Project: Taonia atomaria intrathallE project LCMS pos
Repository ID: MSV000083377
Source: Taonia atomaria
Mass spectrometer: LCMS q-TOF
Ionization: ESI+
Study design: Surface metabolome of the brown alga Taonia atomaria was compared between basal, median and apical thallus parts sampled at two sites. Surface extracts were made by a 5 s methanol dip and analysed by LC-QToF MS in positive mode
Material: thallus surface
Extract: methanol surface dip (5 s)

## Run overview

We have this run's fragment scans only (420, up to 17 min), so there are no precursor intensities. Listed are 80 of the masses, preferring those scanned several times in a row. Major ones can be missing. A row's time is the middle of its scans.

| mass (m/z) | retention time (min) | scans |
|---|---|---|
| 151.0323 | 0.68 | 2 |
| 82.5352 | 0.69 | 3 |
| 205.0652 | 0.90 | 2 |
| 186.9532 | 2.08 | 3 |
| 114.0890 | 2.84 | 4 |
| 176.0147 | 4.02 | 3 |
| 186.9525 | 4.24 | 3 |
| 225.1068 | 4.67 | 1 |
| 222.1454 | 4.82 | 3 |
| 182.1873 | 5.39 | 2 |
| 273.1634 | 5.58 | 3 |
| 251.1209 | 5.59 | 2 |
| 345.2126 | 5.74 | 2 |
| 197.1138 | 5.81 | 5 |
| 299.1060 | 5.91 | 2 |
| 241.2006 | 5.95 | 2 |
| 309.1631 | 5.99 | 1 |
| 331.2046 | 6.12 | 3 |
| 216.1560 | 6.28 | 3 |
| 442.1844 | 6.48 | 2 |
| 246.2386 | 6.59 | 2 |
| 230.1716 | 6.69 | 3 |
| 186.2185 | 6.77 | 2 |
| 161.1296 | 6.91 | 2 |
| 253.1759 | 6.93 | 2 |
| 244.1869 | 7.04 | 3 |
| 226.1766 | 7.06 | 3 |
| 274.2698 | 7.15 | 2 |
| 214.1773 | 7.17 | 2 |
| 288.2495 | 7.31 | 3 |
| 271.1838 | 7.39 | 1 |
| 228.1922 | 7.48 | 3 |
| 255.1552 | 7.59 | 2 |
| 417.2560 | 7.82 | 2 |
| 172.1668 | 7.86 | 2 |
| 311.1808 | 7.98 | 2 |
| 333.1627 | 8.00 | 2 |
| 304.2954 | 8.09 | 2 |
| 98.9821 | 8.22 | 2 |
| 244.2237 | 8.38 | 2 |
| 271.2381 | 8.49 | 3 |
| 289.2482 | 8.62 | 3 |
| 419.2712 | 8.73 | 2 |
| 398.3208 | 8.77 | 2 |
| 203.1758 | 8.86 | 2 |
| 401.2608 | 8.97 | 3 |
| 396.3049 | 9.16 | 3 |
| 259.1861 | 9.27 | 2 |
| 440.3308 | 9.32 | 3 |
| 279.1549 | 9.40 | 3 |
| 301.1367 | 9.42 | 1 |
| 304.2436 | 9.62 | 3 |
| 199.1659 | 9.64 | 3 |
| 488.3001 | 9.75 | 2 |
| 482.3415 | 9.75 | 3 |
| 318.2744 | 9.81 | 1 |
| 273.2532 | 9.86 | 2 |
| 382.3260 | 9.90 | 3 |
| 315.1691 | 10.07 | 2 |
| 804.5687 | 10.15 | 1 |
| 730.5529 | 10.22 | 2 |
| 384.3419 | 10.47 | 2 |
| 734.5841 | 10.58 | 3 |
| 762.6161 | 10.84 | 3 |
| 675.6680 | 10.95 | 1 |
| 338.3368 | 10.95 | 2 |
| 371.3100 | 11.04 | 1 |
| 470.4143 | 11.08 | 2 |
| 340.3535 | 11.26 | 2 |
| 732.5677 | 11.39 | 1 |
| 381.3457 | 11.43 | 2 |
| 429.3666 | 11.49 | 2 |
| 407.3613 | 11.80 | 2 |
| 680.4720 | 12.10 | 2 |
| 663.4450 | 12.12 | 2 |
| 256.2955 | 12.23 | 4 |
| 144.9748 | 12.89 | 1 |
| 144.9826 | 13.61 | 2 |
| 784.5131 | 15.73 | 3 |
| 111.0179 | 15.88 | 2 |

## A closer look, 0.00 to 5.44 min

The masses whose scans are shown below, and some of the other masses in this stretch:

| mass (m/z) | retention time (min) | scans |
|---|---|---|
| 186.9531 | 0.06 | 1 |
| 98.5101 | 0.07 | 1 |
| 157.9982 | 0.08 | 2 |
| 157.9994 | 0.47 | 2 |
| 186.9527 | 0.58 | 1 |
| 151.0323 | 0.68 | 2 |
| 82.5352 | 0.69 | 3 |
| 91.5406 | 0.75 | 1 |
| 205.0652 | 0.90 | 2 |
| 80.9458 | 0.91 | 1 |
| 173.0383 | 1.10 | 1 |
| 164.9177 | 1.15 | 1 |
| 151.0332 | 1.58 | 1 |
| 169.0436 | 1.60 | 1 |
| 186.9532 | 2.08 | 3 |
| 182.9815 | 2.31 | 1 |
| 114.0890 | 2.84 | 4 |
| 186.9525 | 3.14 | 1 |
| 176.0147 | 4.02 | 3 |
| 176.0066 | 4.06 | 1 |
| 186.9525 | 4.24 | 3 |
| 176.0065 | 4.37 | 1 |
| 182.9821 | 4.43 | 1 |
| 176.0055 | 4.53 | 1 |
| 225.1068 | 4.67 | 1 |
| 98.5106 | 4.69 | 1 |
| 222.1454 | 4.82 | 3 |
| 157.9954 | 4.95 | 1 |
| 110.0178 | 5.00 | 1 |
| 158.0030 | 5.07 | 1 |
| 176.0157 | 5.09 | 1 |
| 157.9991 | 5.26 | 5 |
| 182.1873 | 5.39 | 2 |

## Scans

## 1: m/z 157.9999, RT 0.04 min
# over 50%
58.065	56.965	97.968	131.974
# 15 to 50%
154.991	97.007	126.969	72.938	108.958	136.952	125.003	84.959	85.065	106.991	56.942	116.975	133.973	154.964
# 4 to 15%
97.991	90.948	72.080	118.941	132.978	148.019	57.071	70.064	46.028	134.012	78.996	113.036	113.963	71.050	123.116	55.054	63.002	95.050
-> Probably not a sample metabolite as such: calcium adduct ion, CaC4H5N3Na+.

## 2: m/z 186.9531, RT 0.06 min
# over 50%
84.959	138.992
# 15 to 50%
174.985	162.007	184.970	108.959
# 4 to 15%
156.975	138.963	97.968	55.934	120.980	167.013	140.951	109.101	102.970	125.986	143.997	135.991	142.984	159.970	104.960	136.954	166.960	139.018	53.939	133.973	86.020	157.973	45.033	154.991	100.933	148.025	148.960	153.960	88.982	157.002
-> Probably not a sample metabolite as such: calcium adduct ion, CaC8H3OS+.

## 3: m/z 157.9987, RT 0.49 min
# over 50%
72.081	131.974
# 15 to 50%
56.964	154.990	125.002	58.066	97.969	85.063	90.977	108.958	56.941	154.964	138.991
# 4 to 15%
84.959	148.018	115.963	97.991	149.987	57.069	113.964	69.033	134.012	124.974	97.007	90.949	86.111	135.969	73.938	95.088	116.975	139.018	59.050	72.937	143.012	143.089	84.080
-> Probably not a sample metabolite as such: calcium adduct ion, CaC4H5N3Na+.

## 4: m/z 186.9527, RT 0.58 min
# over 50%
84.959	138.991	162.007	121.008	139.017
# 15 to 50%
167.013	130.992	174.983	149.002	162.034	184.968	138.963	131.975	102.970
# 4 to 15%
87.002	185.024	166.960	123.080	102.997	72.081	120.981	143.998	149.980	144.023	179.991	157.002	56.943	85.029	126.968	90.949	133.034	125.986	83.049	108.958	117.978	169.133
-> Probably not a sample metabolite as such: calcium adduct ion, CaC8H3OS+.

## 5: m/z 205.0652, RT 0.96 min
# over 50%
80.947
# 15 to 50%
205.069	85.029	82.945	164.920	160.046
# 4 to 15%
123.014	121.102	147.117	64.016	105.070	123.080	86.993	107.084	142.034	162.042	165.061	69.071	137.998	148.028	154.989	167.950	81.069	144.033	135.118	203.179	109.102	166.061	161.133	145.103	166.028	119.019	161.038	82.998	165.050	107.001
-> Best ion formula, uncertain: C6H14NaO6+. This ion alone may not settle the call. Much of the strong signal is not assigned to this ion.

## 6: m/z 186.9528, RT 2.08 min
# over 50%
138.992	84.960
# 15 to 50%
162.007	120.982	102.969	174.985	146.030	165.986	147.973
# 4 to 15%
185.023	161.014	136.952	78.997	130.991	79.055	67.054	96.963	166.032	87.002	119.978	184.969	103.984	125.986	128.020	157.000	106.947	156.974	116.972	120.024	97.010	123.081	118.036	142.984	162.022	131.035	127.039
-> Probably not a sample metabolite as such: calcium adduct ion, CaC8H3OS+. A better scan would help confirm this.

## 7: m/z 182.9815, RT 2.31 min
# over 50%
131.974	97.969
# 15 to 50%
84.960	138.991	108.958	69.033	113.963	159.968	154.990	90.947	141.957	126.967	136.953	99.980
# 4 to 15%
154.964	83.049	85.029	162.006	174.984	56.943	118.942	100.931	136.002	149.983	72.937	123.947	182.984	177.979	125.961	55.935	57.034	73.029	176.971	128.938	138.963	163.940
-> Likely inorganic or metal-containing ion.

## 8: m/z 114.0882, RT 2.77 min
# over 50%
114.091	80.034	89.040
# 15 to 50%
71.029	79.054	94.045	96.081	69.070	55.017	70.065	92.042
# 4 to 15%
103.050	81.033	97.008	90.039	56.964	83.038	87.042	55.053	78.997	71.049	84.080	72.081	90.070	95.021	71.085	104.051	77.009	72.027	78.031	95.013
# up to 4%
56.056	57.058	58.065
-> Composition C6H12NO+; not identified further. Much of the strong signal is not assigned to this ion.

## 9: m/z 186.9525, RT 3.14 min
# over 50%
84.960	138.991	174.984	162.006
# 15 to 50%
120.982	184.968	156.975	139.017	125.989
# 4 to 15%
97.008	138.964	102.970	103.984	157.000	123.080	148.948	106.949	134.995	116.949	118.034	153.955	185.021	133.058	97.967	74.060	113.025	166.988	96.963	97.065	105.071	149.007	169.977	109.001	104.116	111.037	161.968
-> Probably not a sample metabolite as such: calcium adduct ion, CaC8H3OS+.

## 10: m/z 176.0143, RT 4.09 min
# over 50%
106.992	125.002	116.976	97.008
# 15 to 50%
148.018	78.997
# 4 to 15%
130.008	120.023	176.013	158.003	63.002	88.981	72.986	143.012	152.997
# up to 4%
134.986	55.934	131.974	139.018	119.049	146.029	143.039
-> Probably not a sample metabolite as such: calcium adduct ion, CaC8H8O2+.

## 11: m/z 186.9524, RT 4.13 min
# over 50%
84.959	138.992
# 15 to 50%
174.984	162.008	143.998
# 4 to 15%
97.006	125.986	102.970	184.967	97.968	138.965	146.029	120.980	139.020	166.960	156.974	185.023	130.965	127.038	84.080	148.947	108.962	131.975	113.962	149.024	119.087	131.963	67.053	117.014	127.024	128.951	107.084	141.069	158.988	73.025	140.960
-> Probably not a sample metabolite as such: calcium adduct ion, CaC8H3OS+.

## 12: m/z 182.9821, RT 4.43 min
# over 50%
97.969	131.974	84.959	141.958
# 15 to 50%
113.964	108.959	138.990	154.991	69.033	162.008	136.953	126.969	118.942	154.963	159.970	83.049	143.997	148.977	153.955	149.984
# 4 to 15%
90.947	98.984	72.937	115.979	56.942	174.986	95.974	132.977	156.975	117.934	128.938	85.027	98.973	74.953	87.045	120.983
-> Likely inorganic or metal-containing ion.

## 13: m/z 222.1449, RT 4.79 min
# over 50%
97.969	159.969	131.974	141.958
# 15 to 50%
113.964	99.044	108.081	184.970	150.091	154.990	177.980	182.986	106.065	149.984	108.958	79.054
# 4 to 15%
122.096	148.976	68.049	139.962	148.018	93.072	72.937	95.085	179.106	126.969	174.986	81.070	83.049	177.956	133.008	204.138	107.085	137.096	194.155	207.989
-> Best ion formula, uncertain: C13H20NO2+. Much of the strong signal is not assigned to this ion.

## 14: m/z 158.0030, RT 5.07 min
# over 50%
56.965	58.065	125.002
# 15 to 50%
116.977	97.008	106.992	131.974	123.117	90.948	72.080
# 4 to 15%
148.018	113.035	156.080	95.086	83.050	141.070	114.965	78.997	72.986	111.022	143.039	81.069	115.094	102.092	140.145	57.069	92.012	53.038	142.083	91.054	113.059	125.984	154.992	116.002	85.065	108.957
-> Probably not a sample metabolite as such: calcium adduct ion, CaC8H6O+.

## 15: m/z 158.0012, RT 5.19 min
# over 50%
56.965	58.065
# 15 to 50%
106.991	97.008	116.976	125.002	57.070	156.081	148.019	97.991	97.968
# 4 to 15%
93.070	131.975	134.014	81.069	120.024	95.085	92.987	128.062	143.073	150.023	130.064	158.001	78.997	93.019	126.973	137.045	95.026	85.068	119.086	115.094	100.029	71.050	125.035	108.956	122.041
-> Probably not a sample metabolite as such: calcium adduct ion, CaC6H7ONa+.

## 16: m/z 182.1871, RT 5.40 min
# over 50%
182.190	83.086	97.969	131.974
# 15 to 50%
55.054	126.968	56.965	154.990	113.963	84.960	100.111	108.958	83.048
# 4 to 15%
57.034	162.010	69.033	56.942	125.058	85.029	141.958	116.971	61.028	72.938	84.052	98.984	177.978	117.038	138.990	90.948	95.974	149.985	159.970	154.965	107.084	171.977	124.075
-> Composition C12H24N+; not identified further. Much of the strong signal is not assigned to this ion.

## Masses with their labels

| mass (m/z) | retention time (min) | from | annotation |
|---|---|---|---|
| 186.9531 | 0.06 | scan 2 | probably a calcium adduct ion |
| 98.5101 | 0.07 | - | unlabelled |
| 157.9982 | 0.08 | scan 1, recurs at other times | probably a calcium adduct ion (perhaps background, or a peak's tail) |
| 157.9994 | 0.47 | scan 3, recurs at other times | probably a calcium adduct ion (perhaps background, or a peak's tail) |
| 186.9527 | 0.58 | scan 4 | probably a calcium adduct ion |
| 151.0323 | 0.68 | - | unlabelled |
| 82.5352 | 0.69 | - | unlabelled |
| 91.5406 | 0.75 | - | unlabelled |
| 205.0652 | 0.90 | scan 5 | tentatively C6H14NaO6+ (the spectrum may be mixed) |
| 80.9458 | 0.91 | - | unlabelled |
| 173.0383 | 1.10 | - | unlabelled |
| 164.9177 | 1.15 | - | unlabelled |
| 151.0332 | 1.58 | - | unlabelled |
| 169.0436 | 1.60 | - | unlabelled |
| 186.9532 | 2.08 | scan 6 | probably a calcium adduct ion |
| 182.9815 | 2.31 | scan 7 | probably an inorganic or metal-containing ion |
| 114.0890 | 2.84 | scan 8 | probably C6H12NO+ (the spectrum may be mixed) |
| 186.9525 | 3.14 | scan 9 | probably a calcium adduct ion |
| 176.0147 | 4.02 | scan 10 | probably a calcium adduct ion |
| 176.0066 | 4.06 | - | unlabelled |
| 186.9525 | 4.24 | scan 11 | probably a calcium adduct ion |
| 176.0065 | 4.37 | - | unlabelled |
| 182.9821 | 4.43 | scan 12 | probably an inorganic or metal-containing ion |
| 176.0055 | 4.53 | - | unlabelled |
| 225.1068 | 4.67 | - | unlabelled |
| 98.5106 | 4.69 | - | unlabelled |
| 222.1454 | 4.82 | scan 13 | tentatively C13H20NO2+ (the spectrum may be mixed) |
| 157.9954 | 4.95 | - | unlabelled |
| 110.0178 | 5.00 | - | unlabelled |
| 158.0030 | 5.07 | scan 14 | probably a calcium adduct ion |
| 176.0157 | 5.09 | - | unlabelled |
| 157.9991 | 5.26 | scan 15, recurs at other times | probably a calcium adduct ion (perhaps background, or a peak's tail) |
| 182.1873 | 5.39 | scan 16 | probably C12H24N+ (the spectrum may be mixed) |